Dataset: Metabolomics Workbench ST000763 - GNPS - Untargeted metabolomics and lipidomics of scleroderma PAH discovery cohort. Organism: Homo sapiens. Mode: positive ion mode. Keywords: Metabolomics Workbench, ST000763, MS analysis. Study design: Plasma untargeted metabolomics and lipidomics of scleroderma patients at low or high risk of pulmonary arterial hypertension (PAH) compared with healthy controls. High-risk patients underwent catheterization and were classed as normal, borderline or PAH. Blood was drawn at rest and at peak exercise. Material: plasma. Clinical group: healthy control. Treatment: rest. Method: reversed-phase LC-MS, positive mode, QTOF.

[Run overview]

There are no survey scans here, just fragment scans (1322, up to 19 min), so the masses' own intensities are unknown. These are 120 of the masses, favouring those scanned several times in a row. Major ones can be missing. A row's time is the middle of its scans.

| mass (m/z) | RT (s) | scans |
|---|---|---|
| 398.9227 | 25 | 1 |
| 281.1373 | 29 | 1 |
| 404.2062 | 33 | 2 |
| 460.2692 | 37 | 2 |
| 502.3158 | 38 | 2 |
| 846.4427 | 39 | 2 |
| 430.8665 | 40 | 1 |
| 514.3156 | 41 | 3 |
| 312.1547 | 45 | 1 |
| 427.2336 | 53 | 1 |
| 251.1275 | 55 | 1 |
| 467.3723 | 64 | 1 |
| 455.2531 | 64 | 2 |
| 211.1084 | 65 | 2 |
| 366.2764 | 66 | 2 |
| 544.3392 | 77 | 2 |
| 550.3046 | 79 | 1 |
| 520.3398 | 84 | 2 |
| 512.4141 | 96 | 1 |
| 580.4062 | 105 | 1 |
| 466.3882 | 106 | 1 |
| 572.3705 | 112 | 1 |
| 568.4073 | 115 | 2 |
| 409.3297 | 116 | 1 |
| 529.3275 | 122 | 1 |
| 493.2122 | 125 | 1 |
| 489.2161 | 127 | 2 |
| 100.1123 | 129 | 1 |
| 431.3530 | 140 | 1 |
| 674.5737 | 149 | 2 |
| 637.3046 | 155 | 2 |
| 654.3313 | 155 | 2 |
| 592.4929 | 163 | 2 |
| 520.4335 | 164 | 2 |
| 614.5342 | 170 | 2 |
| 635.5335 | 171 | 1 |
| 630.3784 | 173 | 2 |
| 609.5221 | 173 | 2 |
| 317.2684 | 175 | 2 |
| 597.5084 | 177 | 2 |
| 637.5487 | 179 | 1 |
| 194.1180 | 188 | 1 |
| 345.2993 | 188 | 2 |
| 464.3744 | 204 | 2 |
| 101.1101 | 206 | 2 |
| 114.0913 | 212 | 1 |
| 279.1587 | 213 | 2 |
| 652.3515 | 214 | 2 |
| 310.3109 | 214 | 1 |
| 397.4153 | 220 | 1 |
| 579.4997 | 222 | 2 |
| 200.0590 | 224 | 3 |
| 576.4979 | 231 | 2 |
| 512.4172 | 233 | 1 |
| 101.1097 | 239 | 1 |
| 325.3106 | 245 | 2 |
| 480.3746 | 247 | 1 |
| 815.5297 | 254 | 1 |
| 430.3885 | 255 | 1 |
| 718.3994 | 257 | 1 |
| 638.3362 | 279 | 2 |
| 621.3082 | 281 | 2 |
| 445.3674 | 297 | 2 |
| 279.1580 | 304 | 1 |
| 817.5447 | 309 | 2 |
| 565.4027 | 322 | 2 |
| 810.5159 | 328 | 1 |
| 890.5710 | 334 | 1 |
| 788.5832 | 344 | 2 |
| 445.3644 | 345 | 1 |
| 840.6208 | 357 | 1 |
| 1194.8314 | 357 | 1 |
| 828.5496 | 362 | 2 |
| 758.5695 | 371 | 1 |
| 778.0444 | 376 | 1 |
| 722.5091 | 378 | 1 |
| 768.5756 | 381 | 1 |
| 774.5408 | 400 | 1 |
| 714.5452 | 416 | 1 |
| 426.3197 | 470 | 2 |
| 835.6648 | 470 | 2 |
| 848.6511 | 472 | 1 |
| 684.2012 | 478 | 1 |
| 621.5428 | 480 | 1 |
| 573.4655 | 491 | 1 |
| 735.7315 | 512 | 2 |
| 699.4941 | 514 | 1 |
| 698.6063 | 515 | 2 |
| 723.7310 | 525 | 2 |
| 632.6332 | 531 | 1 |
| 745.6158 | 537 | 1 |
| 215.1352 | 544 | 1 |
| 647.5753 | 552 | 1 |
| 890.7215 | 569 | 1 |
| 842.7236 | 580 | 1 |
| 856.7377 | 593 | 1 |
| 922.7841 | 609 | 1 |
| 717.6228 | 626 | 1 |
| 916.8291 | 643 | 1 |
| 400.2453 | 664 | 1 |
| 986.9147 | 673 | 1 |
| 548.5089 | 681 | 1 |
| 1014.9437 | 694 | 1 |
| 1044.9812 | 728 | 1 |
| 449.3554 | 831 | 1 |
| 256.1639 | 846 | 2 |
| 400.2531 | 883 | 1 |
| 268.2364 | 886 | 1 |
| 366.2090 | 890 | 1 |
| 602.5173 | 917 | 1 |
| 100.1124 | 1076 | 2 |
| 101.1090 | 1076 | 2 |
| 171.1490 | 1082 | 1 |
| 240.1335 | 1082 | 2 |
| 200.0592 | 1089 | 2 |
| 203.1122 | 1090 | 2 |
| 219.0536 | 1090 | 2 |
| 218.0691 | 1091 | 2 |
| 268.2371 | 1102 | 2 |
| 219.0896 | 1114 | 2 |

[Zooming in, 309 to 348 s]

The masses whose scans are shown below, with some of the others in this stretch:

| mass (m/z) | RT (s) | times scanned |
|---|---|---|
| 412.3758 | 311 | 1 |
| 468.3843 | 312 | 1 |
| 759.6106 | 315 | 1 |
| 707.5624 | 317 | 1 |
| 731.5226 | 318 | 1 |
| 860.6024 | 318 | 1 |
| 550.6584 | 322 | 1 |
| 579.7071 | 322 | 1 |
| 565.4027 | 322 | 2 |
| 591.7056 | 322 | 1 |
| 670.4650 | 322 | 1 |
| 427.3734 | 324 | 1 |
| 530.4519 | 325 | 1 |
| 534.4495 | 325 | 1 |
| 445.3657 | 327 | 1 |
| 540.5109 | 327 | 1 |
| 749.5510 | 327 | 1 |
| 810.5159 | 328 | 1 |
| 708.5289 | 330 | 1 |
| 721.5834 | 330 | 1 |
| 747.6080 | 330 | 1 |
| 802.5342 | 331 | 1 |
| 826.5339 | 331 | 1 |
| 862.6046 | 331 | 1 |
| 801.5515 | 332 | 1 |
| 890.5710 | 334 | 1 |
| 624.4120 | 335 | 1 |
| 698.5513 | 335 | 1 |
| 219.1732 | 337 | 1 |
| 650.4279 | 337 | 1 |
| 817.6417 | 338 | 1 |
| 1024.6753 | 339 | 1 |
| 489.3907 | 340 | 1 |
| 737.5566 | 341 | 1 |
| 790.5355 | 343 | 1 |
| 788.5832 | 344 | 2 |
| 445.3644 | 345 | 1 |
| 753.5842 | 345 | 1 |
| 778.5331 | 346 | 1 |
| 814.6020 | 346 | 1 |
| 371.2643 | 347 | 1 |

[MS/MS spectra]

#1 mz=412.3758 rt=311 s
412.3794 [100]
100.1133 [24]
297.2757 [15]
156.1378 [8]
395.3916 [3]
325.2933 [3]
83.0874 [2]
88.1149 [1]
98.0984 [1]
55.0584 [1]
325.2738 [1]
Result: C25H50NO3+; most likely C25H49NO3 as [M+H]+. No structure assigned. This scan alone may not settle the call. (p = 0.71).
Peak formulas, by exact mass: m/z 100.1133 C6H14N+ | m/z 156.1378 C9H18NO+ | m/z 325.2738 C20H37O3+ (loss of C5H13N) | m/z 412.3794 precursor
Chance of each structure for C25H49NO3 [M+H]+: 2-(octadecanoylamino)heptanoic acid, CCCCCCCCCCCCCCCCCC(=O)NC(CCCCC)C(=O)O, p=37% | something else, p=63%

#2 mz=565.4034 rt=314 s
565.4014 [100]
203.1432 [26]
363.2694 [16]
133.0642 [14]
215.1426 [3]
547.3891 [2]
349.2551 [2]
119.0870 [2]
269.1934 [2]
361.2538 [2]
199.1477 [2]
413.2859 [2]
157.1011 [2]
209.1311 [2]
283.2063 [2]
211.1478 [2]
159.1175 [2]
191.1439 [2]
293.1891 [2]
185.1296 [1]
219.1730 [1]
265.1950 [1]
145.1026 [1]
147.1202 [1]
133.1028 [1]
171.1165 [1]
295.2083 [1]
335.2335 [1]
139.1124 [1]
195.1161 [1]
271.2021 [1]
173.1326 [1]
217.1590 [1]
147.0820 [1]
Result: Tentative: Canthaxanthin (Euglenanone) (C40H52O2, [M+H]+), C(=CC1=C(C)C(=O)CCC1(C)C)C(C)=CC=CC(C)=CC=CC=C(C)C=CC=C(C)C=CC1=C(C)C(=O)CCC1(C)C, or a close isomer.
Peak formulas, by exact mass: m/z 119.0870 C9H11+ | m/z 133.0642 C9H9O+ | m/z 139.1124 C9H15O+ | m/z 145.1026 C11H13+ | m/z 157.1011 C12H13+ | m/z 159.1175 C12H15+ | m/z 171.1165 C13H15+ | m/z 191.1439 C13H19O+ | m/z 199.1477 C15H19+ | m/z 203.1432 C14H19O+ | m/z 209.1311 C16H17+ | m/z 211.1478 C16H19+ | m/z 215.1426 C15H19O+ | m/z 217.1590 C15H21O+ | m/z 363.2694 C26H35O+ | m/z 565.4014 precursor

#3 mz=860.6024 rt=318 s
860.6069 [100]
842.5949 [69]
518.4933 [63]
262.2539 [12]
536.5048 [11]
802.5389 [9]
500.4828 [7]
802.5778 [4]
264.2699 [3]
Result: A weak lead: Hex2Cer 34:2;O2, C46H85NO13, [M+H]+. (p = 0.81).
Peak formulas, by exact mass: m/z 262.2539 C18H32N+ | m/z 264.2699 C18H34N+ | m/z 500.4828 C34H62NO+ | m/z 518.4933 C34H64NO2+ | m/z 536.5048 C34H66NO3+ | m/z 802.5389 C42H76NO13+ (loss of C4H10) | m/z 842.5949 C46H84NO12+ (loss of H2O) | m/z 860.6069 precursor

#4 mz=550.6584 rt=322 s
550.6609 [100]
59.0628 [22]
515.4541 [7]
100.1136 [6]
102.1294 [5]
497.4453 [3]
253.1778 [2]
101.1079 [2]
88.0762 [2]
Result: Small ions: 101.1079 C5H13N2+, 88.0762 C4H10NO+. No formula scored well. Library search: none.

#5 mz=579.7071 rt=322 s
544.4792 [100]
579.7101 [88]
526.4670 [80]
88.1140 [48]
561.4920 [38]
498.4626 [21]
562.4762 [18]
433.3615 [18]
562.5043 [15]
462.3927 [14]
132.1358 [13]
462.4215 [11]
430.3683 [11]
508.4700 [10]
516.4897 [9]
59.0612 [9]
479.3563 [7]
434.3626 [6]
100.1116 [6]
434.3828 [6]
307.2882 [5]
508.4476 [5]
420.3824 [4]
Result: Small ions: 100.1116 C6H14N+, 59.0612 C2H7N2+. No formula scored well. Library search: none.

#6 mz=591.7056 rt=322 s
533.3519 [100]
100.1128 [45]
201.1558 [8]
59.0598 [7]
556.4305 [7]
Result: Small ions: 100.1128 C6H14N+, 59.0598 C2H7N2+. No formula scored well. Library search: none.

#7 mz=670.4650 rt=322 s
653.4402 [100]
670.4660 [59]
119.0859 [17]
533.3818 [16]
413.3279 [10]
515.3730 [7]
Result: C40H64NO7+; most likely C40H60O7 as [M+NH4]+. No structure assigned. (p = 0.79).
Peak formulas, by exact mass: m/z 119.0859 C9H11+ | m/z 413.3279 C24H45O5+ | m/z 515.3730 C32H51O5+ (loss of C8H13NO2) | m/z 533.3818 C32H53O6+ (loss of C8H11NO) | m/z 653.4402 C40H61O7+ (loss of NH3) | m/z 670.4660 precursor

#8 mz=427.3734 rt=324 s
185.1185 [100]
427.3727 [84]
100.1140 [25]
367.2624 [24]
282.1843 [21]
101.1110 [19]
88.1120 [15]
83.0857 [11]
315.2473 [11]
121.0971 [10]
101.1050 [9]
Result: Small ions: 88.1120 C5H14N+, 83.0857 C6H11+. No formula scored well. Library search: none.

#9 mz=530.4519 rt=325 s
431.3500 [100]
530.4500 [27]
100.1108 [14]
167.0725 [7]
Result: C34H60NO3+; most likely C34H59NO3 as [M+H]+. No structure assigned. This scan alone may not settle the call. (p = 0.74).
Peak formulas, by exact mass: m/z 100.1108 C6H14N+ | m/z 431.3500 C28H47O3+ (loss of C6H13N)

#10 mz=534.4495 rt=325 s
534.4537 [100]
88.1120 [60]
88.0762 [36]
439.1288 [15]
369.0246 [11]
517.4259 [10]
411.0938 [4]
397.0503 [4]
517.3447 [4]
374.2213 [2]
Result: Best ion formula, uncertain: C33H60NO4+. This scan alone may not settle the call. (p = 0.81).
Peak formulas, by exact mass: m/z 88.0762 C4H10NO+ | m/z 88.1120 C5H14N+ | m/z 517.4259 C33H57O4+ (loss of NH3) | m/z 534.4537 precursor

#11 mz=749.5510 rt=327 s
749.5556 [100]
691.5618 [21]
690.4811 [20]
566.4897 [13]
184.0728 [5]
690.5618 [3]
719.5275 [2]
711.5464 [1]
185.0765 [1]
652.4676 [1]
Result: Best ion formula, uncertain: C41H79N2NaO6P+. This scan alone may not settle the call. (p = 0.81).
Peak formulas, by exact mass: m/z 690.4811 C38H70NNaO6P+ (loss of C3H9N) | m/z 749.5556 precursor

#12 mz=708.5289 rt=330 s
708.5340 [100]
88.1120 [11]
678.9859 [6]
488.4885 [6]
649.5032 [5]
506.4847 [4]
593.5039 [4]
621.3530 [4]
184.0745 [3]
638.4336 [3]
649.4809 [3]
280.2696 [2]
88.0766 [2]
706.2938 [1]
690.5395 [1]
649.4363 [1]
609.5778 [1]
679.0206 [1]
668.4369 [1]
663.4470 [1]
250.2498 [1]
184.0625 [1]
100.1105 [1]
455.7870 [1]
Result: Small ions: 88.1120 C5H14N+, 88.0766 C4H10NO+. No formula scored well. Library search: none.

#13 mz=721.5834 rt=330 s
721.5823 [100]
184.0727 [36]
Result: C39H82N2O7P+; most likely C39H81N2O7P as [M+H]+. No structure assigned. (p = 0.85).
Peak formulas, by exact mass: m/z 184.0727 C5H15NO4P+ | m/z 721.5823 precursor

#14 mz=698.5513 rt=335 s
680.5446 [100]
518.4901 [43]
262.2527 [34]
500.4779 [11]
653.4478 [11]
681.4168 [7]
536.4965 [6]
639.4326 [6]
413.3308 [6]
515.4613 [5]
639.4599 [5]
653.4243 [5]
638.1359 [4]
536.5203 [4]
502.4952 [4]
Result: A weak lead: HexCer 34:2;O2, C40H75NO8, [M+H]+. (p = 0.51).
Peak formulas, by exact mass: m/z 262.2527 C18H32N+ | m/z 502.4952 C34H64NO+ (loss of C6H12O7) | m/z 518.4901 C34H64NO2+ (loss of C6H12O6) | m/z 536.5203 C38H66N+ | m/z 680.5446 C40H74NO7+ (loss of H2O)

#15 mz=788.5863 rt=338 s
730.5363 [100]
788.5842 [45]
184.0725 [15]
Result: Best ion formula, uncertain: C42H83N3O8P+. (p = 0.58).
Peak formulas, by exact mass: m/z 730.5363 C40H77NO8P+ (loss of C2H6N2) | m/z 788.5842 precursor
Chance of each structure for C42H82N3O8P [M+H]+: CCCCCCCCCCCCCCCC(=O)OCC(COP(=O)([O-])OCC[N+](C)(C)C)OC(=O)CCCCCCCCCCCCC1(CCCC)N=N1, p=14% | CCCCCCCCCCCCCCCCCC(=O)OCC(COP(=O)([O-])OCC[N+](C)(C)C)OC(=O)CCCCCCCCCCC1(CCCC)N=N1, p=5% | CCCCCCCCCCCCCCCCCC(=O)OCC(COP(=O)([O-])OCC[N+](C)(C)C)OC(=O)CCCCC1(CCCCCCCCCC)N=N1, p=3% | something else, p=78%

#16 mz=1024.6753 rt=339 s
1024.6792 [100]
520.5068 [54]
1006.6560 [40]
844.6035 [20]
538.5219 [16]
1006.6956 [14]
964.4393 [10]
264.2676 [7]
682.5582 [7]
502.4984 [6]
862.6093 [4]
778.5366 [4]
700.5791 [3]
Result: The ion is C52H98NO18+. This scan alone may not settle the call.

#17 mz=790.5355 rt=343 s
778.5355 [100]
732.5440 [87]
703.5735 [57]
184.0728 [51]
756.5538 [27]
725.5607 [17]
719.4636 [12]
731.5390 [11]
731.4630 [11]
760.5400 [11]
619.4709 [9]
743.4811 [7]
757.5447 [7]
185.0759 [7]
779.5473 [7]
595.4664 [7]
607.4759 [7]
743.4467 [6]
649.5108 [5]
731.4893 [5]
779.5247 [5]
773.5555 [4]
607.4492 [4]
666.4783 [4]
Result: Best ion formula, uncertain: C45H77NO8P+. This spectrum alone may not be enough to confirm it.

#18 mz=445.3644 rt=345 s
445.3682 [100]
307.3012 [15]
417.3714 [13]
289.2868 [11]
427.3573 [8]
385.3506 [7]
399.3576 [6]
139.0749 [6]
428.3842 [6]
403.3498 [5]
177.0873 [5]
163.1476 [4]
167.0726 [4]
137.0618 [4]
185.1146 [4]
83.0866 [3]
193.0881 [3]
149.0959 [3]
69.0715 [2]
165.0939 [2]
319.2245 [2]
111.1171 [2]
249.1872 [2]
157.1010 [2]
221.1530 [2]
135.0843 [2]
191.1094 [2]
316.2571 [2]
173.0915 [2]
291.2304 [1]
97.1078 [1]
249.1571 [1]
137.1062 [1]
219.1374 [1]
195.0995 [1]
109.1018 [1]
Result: The ion is C29H49O3+. This scan alone may not settle the call. (p = 0.90).
Peak formulas, by exact mass: m/z 83.0866 C6H11+ | m/z 109.1018 C8H13+ | m/z 111.1171 C8H15+ | m/z 139.0749 C8H11O2+ | m/z 149.0959 C10H13O+ | m/z 157.1010 C12H13+ | m/z 163.1476 C12H19+ | m/z 219.1374 C14H19O2+ | m/z 221.1530 C14H21O2+ | m/z 249.1872 C16H25O2+ (loss of C13H24O) | m/z 289.2868 C21H37+ (loss of C8H12O3) | m/z 291.2304 C19H31O2+ (loss of C10H18O) | m/z 307.3012 C21H39O+ (loss of C8H10O2) | m/z 319.2245 C20H31O3+ (loss of C9H18) | m/z 417.3714 C28H49O2+ (loss of CO) | m/z 427.3573 C29H47O2+ (loss of H2O) | m/z 445.3682 precursor
Chance of each structure for C29H48O3 [M+H]+: CC(=O)Oc1cc(C)c2c(c1)CCC(C)(CCCC(C)CCCC(C)CCCC(C)C)O2, p=8% | CC(=CCC1=C(C)C(=O)C2(C)OC2(C)C1=O)CCCC(C)CCCC(C)CCCC(C)C, p=3% | something else, p=89%

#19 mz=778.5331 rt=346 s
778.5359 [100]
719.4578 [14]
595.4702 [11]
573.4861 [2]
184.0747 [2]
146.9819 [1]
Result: Best ion formula, uncertain: C42H78NNaO8P+. (p = 0.51).
Peak formulas, by exact mass: m/z 146.9819 C2H5NaO4P+ | m/z 719.4578 C39H69NaO8P+ (loss of C3H9N) | m/z 778.5359 precursor

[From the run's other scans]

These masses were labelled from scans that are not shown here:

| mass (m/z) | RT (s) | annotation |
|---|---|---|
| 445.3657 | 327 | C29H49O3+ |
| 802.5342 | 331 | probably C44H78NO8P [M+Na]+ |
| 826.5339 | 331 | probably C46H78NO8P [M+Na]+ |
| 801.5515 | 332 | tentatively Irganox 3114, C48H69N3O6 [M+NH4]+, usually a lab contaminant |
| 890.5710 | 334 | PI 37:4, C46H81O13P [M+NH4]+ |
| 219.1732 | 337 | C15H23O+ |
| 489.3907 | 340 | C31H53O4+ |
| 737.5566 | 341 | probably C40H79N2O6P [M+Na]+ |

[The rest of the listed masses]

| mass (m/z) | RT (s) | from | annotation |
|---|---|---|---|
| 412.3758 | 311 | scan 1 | probably C25H49NO3 [M+H]+ |
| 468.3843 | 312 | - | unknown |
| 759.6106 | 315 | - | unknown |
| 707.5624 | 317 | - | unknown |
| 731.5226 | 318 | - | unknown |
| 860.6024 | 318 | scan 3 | tentatively Hex2Cer 34:2;O2, C46H85NO13 [M+H]+ |
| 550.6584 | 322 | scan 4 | unknown |
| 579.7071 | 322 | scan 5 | unknown |
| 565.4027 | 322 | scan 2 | tentatively Canthaxanthin (Euglenanone) or an isomer, C40H52O2 [M+H]+ |
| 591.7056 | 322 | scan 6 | unknown |
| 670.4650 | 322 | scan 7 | probably C40H60O7 [M+NH4]+ |
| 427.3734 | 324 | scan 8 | unknown |
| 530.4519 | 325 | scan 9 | probably C34H59NO3 [M+H]+ |
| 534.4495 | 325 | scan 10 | tentatively C33H60NO4+ |
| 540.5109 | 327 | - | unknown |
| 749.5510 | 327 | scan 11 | tentatively C41H79N2NaO6P+ |
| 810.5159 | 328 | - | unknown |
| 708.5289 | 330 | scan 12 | unknown |
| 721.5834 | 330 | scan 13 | probably C39H81N2O7P [M+H]+ |
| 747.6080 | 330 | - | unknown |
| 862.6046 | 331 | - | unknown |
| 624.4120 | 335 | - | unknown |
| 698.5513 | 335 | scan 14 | tentatively HexCer 34:2;O2, C40H75NO8 [M+H]+ |
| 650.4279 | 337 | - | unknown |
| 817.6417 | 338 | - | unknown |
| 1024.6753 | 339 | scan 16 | probably C52H98NO18+ |
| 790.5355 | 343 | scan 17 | tentatively C45H77NO8P+ |
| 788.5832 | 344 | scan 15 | tentatively C42H83N3O8P+ |
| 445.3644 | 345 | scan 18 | probably C29H49O3+ |
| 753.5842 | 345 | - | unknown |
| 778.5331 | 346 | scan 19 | tentatively C42H78NNaO8P+ |
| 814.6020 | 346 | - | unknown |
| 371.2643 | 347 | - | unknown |